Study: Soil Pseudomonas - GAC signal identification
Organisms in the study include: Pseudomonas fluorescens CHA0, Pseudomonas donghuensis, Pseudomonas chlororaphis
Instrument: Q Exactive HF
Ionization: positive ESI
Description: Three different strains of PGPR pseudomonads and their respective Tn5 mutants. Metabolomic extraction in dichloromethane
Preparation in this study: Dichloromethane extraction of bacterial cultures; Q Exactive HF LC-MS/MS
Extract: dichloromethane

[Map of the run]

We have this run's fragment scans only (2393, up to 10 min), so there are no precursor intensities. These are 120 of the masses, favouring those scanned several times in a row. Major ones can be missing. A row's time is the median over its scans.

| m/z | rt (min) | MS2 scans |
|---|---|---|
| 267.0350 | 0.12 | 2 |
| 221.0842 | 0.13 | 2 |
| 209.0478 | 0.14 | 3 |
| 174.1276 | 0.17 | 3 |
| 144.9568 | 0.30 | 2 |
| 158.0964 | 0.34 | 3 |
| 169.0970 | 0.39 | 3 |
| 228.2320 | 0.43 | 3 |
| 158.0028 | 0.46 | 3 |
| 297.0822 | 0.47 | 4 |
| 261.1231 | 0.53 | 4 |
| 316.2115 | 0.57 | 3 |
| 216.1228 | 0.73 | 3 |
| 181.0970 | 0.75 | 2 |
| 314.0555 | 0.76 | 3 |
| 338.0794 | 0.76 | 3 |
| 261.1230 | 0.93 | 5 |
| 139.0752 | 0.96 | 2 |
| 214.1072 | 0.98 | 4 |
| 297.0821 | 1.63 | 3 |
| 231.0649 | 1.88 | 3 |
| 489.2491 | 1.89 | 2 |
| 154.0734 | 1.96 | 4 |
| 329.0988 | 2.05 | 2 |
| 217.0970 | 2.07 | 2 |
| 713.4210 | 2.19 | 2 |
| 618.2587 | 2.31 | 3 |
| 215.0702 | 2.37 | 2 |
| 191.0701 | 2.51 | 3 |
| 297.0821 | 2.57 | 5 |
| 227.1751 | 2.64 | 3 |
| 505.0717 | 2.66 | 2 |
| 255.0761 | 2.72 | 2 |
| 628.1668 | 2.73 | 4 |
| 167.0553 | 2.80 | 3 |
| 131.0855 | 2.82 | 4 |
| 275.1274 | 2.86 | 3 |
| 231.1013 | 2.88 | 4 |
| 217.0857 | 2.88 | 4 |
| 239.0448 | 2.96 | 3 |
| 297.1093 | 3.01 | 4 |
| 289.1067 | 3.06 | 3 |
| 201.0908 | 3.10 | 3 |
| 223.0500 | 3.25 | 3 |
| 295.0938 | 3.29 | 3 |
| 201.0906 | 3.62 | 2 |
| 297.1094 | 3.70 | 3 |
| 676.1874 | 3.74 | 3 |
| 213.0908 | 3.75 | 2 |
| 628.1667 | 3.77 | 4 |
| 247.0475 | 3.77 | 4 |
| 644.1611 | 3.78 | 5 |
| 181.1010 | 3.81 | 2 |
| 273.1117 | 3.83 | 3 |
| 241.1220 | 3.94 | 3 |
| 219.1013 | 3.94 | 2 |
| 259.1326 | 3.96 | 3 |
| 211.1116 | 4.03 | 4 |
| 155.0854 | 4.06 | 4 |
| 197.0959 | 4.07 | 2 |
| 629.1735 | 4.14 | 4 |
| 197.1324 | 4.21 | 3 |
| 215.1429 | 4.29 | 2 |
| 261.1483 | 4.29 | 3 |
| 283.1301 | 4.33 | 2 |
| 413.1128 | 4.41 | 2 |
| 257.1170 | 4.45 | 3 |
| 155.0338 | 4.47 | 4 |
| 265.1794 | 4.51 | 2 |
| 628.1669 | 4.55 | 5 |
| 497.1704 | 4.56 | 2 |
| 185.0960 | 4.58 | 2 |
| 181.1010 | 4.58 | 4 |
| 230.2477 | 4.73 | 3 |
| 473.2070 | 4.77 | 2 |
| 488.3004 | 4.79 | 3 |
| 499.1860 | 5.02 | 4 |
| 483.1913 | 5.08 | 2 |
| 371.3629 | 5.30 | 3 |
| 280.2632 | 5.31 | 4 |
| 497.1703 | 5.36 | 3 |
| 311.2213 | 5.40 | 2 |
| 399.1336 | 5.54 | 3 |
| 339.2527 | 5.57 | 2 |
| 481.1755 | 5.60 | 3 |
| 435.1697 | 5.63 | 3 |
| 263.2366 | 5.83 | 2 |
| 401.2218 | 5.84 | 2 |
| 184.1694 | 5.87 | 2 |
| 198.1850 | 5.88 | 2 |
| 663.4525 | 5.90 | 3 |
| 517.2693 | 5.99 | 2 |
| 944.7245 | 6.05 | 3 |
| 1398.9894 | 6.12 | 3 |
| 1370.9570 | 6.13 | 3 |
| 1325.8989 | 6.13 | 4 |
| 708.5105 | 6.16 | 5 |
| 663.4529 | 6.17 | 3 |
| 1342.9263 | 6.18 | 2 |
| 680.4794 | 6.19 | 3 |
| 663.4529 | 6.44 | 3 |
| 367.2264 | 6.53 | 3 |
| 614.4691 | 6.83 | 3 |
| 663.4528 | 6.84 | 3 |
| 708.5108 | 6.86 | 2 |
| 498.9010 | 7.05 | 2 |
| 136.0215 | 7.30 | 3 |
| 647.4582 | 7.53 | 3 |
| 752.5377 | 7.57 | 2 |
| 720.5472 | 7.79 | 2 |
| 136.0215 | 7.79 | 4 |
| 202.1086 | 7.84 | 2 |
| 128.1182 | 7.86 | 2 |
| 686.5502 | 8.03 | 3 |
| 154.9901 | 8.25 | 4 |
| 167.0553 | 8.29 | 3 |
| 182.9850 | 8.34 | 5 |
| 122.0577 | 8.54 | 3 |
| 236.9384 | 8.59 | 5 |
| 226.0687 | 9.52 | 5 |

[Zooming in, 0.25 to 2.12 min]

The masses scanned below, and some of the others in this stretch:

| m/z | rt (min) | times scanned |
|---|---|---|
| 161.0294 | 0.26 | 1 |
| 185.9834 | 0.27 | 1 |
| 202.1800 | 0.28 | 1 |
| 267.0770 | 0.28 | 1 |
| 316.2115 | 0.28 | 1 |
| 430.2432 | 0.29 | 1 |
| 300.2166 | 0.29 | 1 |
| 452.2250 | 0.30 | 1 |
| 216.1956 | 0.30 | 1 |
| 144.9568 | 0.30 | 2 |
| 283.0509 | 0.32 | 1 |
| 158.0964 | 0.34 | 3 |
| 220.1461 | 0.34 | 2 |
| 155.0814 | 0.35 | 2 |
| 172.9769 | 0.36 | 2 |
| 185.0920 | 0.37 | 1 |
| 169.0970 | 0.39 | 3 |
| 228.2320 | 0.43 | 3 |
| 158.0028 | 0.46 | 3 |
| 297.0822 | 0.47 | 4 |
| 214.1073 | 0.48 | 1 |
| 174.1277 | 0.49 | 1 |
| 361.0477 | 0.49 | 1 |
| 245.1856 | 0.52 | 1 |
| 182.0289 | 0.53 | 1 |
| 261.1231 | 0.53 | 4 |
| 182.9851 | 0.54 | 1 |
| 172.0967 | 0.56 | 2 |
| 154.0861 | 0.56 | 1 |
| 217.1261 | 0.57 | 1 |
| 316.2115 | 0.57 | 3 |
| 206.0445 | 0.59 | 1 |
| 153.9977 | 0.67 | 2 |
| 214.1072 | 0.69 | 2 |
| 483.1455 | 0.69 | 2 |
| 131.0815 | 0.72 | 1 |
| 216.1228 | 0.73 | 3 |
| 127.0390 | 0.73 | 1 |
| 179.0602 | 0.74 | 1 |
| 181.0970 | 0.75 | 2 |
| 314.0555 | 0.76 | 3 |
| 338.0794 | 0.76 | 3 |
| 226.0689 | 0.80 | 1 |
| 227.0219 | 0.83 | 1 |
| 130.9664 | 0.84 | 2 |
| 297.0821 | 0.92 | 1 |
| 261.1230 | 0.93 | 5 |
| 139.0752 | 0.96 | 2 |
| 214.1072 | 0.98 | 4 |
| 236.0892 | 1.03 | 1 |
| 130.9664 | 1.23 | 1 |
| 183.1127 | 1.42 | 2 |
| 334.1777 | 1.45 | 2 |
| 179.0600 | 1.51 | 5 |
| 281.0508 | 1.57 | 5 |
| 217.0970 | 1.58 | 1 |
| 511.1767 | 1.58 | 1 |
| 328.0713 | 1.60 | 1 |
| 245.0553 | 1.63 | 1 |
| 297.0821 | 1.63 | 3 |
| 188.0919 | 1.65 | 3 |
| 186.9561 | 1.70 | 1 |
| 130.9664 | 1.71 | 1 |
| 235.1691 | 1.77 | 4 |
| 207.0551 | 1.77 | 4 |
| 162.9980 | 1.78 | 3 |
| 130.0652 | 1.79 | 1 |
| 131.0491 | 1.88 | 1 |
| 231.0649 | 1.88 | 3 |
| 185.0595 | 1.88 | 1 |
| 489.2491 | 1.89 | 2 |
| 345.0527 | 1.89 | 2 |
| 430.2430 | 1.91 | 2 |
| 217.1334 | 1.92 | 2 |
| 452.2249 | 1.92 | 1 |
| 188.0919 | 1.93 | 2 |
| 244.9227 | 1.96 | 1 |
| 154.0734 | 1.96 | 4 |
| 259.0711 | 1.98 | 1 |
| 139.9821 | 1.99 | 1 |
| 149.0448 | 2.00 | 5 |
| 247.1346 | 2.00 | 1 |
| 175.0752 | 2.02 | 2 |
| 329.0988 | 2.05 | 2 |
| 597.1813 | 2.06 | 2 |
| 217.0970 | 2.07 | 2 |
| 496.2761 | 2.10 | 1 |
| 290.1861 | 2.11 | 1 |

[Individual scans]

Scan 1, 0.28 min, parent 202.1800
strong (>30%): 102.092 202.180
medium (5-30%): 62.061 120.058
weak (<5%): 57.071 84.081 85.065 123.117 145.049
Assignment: [M+H]+ of C11H23NO2, probably 4-Hydroxy-1-(2-hydroxyethyl)-2,2,6,6-tetramethylpiperidine, CC1(C)CC(O)CC(C)(C)N1CCO. Confidence 0.76.
Candidates for C11H23NO2 [M+H]+, with the chance of each: 4-Hydroxy-1-(2-hydroxyethyl)-2,2,6,6-tetramethylpiperidine, CC1(C)CC(O)CC(C)(C)N1CCO 76%; 1-(2-hydroxyethyl)-2,2,5,6-tetramethylpiperidin-4-ol, CC1C(O)CC(C)(C)N(CCO)C1C 4%; 1-(2-hydroxyethyl)-2,2,5,5-tetramethylpiperidin-4-ol, CC1(C)CN(CCO)C(C)(C)CC1O 4%; not listed 16%

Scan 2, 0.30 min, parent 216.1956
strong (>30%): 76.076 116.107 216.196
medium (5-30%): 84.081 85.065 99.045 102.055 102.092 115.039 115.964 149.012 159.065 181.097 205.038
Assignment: C12H26NO2+; most likely C12H25NO2 as [M+H]+. No structure assigned. Confidence 0.87.
Candidates for C12H25NO2 [M+H]+, with the chance of each: 1-(3-hydroxypropyl)-2,2,6,6-tetramethylpiperidin-4-ol, CC1(C)CC(O)CC(C)(C)N1CCCO (in silico) 9%; 1-(2-hydroxypropyl)-2,2,6,6-tetramethylpiperidin-4-ol, CC(O)CN1C(C)(C)CC(O)CC1(C)C 4%; not listed 87%

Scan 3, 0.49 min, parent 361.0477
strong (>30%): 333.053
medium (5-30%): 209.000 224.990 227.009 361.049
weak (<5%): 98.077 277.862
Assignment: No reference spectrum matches. Formula candidates: C12H19NaO7PS+ 0.15. Neutral losses: CO to 333.053.

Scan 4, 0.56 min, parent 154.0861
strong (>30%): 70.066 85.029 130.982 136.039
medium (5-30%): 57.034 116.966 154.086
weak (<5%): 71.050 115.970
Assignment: Peaks explained: 85.029 C4H5O2+, 71.050 C4H7O+, 70.066 C4H8N+, 57.034 C3H5O+. C8H12NO2+; most likely C8H11NO2 as [M+H]+. No structure assigned. Some main peaks are unassigned, so the spectrum may be mixed.

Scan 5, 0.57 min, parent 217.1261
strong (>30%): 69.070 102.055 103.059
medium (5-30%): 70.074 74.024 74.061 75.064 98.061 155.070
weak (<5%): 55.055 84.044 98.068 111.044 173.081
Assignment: C10H18NO4+; most likely C10H17NO4 as [M+H]+. No structure assigned. The selected precursor is its M+1 isotope peak. Confidence 0.92.

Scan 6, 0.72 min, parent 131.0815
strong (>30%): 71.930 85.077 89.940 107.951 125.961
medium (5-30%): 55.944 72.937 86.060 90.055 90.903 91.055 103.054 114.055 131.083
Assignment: C5H11N2O2+; most likely C5H10N2O2 as [M+H]+. No structure assigned. Some main peaks are unassigned, so the spectrum may be mixed.

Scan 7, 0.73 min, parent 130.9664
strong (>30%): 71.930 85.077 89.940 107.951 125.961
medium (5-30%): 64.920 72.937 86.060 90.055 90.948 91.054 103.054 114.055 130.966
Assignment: Likely inorganic or metal-containing ion. Confidence 0.80.

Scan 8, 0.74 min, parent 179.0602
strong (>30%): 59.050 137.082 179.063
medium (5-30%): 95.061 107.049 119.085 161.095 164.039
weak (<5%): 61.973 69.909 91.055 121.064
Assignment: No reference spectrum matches. Formula: undetermined. Fragments with one fitting formula: 119.085 C9H11+, 59.050 C3H7O+.

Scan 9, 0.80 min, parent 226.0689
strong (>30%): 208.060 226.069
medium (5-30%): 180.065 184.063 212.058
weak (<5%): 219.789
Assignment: Composition C13H9N2O2+; not identified further. The selected precursor is its M+1 isotope peak.

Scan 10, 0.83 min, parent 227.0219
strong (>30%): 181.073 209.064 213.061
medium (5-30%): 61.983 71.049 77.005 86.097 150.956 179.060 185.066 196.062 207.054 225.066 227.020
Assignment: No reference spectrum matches. Formula: undetermined. Fragments with one fitting formula: 71.049 C4H7O+.

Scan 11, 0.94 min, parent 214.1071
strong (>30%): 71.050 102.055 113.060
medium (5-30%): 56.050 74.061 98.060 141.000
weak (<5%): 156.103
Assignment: Fragment formulas: 113.060 C6H9O2+, 102.055 C4H8NO2+, 71.050 C4H7O+. [M+H]+ of 3-oxo-C6-homoserine lactone (C10H15NO4); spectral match. CCCC(=O)CC(=O)NC1CCOC1=O

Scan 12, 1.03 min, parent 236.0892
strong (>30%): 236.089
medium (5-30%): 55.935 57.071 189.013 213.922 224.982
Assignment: Elutes with scan 11, and together they fit one molecule, C10H15NO4, as [M+H]+ there and [M+Na]+ here. The ion is then C10H15NNaO4+.

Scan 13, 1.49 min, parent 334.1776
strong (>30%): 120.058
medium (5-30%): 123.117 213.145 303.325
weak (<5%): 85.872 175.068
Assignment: C16H29ClNO4+; most likely C16H28ClNO4 as [M+H]+. No structure assigned. This scan alone may not settle the call. Confidence 0.71.
Candidates for C16H28ClNO4 [M+H]+, with the chance of each: CC1(C)CC(OC(=O)CCCC(=O)O)CC(C)(C)N1CCCl (in silico) 10%; not listed 90%

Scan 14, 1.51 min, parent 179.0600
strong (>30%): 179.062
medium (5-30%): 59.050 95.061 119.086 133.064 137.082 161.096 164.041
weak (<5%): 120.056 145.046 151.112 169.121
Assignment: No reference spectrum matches. Formula: undetermined.

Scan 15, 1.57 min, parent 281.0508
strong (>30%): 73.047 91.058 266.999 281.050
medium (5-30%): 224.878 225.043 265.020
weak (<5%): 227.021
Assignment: Likely siloxane background ion. Confidence 0.95.

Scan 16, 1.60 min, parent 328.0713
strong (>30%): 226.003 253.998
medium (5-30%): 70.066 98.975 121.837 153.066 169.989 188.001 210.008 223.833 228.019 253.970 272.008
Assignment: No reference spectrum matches. Formula candidates: C11H14N5O5S+ 0.11. Neutral losses: C4H8 to 272.008. Fragments with one fitting formula: 153.066 C7H9N2O2+.

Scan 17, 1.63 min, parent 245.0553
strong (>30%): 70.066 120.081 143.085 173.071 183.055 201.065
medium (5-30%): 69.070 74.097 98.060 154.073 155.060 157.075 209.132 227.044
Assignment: C12H9N2O4+; most likely C12H8N2O4 as [M+H]+. No structure assigned. Confidence 0.87.
Candidates for C12H8N2O4 [M+H]+, with the chance of each: O=C(O)c1cccnc1-c1ncccc1C(=O)O 35%; 3-(2-carboxy-3-pyridinyl)pyridine-2-carboxylic acid, O=C(O)c1ncccc1-c1cccnc1C(=O)O 7%; not listed 58%

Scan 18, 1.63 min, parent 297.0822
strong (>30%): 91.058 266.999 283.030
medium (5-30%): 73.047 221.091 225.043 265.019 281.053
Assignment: Probably not a sample metabolite as such: iron adduct ion, FeC10H25O4S+. Confidence 0.68.

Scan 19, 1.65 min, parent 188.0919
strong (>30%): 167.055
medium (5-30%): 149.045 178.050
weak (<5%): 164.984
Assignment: Likely siloxane background ion. Confidence 0.95.

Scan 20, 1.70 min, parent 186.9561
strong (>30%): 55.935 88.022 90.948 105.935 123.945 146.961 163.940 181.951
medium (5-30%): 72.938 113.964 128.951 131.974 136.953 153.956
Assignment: Likely inorganic or metal-containing ion. Confidence 0.80.

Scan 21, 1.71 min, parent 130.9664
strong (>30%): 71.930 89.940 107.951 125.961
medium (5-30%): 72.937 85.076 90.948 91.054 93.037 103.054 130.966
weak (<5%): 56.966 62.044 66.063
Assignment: Likely inorganic or metal-containing ion. Confidence 0.80.

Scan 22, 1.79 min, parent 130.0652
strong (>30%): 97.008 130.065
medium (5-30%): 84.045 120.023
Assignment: Composition C9H8N+; not identified further. This scan alone may not settle the call. Some main peaks are unassigned, so the spectrum may be mixed.

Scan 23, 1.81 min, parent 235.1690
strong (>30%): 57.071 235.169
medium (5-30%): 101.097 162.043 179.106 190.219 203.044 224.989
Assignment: Assigned ions: 179.106 C11H15O2+, 101.097 C6H13O+, 57.071 C4H9+. [M+H]+ of C15H22O2; best candidate, uncertain: 3,5-Ditert-butyl-4-hydroxybenzaldehyde, CC(C)(C)c1cc(C=O)cc(C(C)(C)C)c1O. Confidence 0.53.
Candidates for C15H22O2 [M+H]+, with the chance of each: 3,5-Ditert-butyl-4-hydroxybenzaldehyde, CC(C)(C)c1cc(C=O)cc(C(C)(C)C)c1O 53%; 3,5-Di-tert-butylsalicylaldehyde, CC(C)(C)c1cc(C=O)c(O)c(C(C)(C)C)c1 6%; not listed 41%

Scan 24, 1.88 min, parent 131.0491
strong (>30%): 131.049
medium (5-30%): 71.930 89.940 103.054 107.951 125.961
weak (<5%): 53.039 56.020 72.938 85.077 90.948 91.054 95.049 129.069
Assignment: [M+H-H2O]+ of C9H8O2; best candidate, uncertain: Cinnamic acid, O=C(O)C=Cc1ccccc1.

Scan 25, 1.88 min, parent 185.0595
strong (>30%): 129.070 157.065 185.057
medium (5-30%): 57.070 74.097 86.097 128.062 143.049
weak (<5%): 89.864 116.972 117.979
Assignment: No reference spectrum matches. Formula: undetermined. Neutral losses: CO to 157.065. Fragments with one fitting formula: 157.065 C11H9O+, 129.070 C10H9+, 57.070 C4H9+.

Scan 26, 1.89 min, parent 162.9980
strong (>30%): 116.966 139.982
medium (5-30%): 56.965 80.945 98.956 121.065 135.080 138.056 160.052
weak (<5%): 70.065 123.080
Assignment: Likely inorganic or metal-containing ion. Confidence 0.80.

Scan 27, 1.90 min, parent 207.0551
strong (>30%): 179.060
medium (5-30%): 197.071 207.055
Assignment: [M+H-H2O]+ of C13H8N2O2, probably phenazine-1-carboxylic acid, O=C(O)c1cccc2nc3ccccc3nc12. This scan alone may not settle the call. Confidence 0.82.
Candidates for C13H8N2O2 [M+H-H2O]+, with the chance of each: phenazine-1-carboxylic acid, O=C(O)c1cccc2nc3ccccc3nc12 82%; not listed 18%

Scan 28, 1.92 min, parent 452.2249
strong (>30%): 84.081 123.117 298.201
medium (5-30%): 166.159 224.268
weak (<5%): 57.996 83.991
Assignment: [M+Na]+ of C21H35NO8; a weak lead is COC(=O)CCC(=O)OCCN1C(C)(C)CC(OC(=O)CCC(=O)OC)CC1(C)C or something close to it. Confidence 0.50.
Candidates for C21H35NO8 [M+Na]+, with the chance of each: COC(=O)CCC(=O)OCCN1C(C)(C)CC(OC(=O)CCC(=O)OC)CC1(C)C 37%; not listed 63%

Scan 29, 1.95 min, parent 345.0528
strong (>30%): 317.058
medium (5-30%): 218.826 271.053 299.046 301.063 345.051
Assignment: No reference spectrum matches. Formula: undetermined. Neutral losses: CO to 317.058, CO2 to 301.063.

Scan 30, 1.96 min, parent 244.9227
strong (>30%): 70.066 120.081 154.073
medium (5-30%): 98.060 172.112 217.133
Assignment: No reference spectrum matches. Formula: undetermined.

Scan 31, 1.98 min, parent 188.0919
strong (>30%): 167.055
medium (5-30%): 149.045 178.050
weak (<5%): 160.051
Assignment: Likely siloxane background ion. Confidence 0.95.

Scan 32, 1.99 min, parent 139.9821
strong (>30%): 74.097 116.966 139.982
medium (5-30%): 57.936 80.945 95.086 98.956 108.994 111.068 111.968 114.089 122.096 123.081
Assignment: Likely inorganic or metal-containing ion. Confidence 0.80.

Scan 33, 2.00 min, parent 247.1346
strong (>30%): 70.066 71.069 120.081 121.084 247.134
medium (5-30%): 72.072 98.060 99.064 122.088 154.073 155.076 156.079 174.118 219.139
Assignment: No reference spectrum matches. Formula: undetermined. Neutral losses: CO to 219.139.

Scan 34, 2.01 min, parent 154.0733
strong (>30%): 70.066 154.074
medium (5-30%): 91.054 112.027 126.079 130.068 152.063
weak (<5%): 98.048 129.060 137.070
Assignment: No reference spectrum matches. Formula: undetermined.

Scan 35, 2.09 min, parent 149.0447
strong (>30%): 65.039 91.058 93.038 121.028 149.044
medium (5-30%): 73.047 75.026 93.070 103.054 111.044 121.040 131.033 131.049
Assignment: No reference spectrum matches. Formula: undetermined. Fragments with one fitting formula: 111.044 C6H7O2+.

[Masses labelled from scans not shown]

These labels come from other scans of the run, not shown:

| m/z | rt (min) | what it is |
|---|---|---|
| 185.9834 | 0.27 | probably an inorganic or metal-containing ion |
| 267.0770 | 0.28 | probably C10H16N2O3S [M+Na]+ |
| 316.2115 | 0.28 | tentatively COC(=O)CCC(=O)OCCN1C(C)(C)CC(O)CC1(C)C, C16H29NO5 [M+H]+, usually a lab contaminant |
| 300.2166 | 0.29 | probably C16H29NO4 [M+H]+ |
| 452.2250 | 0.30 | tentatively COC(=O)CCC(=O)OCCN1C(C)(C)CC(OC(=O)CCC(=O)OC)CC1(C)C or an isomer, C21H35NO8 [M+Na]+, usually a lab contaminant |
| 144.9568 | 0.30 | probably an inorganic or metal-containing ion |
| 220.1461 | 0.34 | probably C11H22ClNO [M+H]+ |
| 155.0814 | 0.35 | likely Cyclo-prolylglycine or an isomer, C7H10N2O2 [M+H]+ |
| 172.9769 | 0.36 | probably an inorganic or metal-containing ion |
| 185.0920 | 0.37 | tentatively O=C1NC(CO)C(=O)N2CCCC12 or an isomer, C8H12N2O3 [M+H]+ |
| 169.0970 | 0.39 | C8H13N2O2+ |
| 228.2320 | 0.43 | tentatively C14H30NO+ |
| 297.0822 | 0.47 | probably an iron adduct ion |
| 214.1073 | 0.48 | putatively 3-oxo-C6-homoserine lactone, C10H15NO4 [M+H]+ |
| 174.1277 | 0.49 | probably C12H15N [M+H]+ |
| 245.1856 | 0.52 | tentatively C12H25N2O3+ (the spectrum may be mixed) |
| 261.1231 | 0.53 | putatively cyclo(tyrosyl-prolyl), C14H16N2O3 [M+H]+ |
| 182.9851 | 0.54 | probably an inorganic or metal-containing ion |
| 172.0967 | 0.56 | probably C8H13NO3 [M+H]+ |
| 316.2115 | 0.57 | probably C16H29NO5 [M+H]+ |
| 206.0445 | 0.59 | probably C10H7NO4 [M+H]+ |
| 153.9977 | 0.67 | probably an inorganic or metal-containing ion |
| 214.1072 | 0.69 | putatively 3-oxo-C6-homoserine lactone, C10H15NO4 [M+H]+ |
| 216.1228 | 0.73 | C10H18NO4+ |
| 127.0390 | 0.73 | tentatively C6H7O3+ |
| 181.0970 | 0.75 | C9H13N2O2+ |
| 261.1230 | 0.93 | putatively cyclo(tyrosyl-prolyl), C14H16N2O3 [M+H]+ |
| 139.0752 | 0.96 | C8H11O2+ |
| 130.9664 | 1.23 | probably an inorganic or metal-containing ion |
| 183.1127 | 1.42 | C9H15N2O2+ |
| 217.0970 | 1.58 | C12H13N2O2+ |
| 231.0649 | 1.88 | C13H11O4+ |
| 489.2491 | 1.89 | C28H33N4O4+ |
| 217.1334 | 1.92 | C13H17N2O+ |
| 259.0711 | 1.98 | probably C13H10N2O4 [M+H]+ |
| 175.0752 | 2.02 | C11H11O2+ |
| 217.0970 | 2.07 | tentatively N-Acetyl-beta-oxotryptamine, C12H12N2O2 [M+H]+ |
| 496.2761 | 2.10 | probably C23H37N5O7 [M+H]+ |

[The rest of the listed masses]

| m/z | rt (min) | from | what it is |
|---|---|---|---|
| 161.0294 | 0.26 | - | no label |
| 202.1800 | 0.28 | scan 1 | likely 4-Hydroxy-1-(2-hydroxyethyl)-2,2,6,6-tetramethylpiperidine, C11H23NO2 [M+H]+, usually a lab contaminant |
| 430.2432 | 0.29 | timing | probably [M+H]+ of the molecule that gives 452.2250 (C21H35NO8), usually a lab contaminant |
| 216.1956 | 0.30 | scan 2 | probably C12H25NO2 [M+H]+ |
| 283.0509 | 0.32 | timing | probably [M+K]+ of the molecule that gives 267.0770 (C10H16N2O3S) |
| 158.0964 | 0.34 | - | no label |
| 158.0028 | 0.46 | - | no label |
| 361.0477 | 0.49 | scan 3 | no label |
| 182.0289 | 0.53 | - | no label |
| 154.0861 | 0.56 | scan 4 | probably C8H11NO2 [M+H]+ (the spectrum may be mixed) |
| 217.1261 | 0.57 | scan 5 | perhaps an isotope peak of C10H18NO4+ |
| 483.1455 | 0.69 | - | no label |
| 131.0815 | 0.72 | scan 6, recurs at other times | probably C5H10N2O2 [M+H]+ (the spectrum may be mixed) (perhaps background, or a peak's tail) |
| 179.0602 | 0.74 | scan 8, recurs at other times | no label (perhaps background, or a peak's tail) |
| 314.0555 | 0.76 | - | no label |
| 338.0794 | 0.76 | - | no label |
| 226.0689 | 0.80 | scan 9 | perhaps an isotope peak of C13H9N2O2+ |
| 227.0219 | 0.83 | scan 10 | no label |
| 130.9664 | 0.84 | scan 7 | probably an inorganic or metal-containing ion |
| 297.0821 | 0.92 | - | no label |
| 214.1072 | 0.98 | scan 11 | putatively 3-oxo-C6-homoserine lactone, C10H15NO4 [M+H]+ |
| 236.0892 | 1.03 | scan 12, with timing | probably [M+Na]+ of the molecule that gives 214.1072 (putatively 3-oxo-C6-homoserine lactone) |
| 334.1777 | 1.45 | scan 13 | probably C16H28ClNO4 [M+H]+ |
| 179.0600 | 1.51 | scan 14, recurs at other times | no label (perhaps background, or a peak's tail) |
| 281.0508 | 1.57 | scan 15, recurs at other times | probably a siloxane background ion (perhaps background, or a peak's tail) |
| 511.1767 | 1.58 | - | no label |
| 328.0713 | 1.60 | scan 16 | no label |
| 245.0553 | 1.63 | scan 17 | probably C12H8N2O4 [M+H]+ |
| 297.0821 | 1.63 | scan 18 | probably an iron adduct ion |
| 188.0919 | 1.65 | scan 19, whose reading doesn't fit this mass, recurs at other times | no label (perhaps background, or a peak's tail) |
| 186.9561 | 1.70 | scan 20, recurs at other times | probably an inorganic or metal-containing ion (perhaps background, or a peak's tail) |
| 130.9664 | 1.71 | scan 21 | probably an inorganic or metal-containing ion |
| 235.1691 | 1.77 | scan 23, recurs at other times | tentatively 3,5-Ditert-butyl-4-hydroxybenzaldehyde, C15H22O2 [M+H]+, usually a lab contaminant (perhaps background, or a peak's tail) |
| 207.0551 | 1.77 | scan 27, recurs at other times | likely phenazine-1-carboxylic acid, C13H8N2O2 [M+H-H2O]+ (perhaps background, or a peak's tail) |
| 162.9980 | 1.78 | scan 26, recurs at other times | probably an inorganic or metal-containing ion (perhaps background, or a peak's tail) |
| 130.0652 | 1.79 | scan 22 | probably C9H8N+ (the spectrum may be mixed) |
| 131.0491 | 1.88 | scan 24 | tentatively Cinnamic acid, C9H8O2 [M+H-H2O]+ |
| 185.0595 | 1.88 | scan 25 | no label |
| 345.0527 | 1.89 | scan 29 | no label |
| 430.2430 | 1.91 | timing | probably [M+H]+ of the molecule that gives 452.2249 (C21H35NO8), usually a lab contaminant |
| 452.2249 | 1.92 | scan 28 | tentatively COC(=O)CCC(=O)OCCN1C(C)(C)CC(OC(=O)CCC(=O)OC)CC1(C)C or an isomer, C21H35NO8 [M+Na]+, usually a lab contaminant |
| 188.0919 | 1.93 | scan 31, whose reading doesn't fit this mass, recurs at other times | no label (perhaps background, or a peak's tail) |
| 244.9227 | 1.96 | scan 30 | no label |
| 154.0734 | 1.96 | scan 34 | no label |
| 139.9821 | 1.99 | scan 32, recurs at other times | probably an inorganic or metal-containing ion (perhaps background, or a peak's tail) |
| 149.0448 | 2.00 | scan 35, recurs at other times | no label (perhaps background, or a peak's tail) |
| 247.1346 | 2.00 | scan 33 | no label |
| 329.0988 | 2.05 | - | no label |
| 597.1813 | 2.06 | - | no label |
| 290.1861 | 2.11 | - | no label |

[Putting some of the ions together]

- At 0.28 min, 2 masses probably come from one molecule, C10H16N2O3S: 267.0770 [M+Na]+ and 283.0509 [M+K]+.
- At 0.30 min, 2 masses probably come from one molecule, tentatively COC(=O)CCC(=O)OCCN1C(C)(C)CC(OC(=O)CCC(=O)OC)CC1(C)C or an isomer (C21H35NO8), usually a lab contaminant: 452.2250 [M+Na]+ and 430.2432 [M+H]+.
- At 0.98 min, 2 masses probably come from one molecule, putatively 3-oxo-C6-homoserine lactone (C10H15NO4): 214.1072 [M+H]+ and 236.0892 [M+Na]+.
- At 1.92 min, 2 masses probably come from one molecule, tentatively COC(=O)CCC(=O)OCCN1C(C)(C)CC(OC(=O)CCC(=O)OC)CC1(C)C or an isomer (C21H35NO8), usually a lab contaminant: 452.2249 [M+Na]+ and 430.2430 [M+H]+.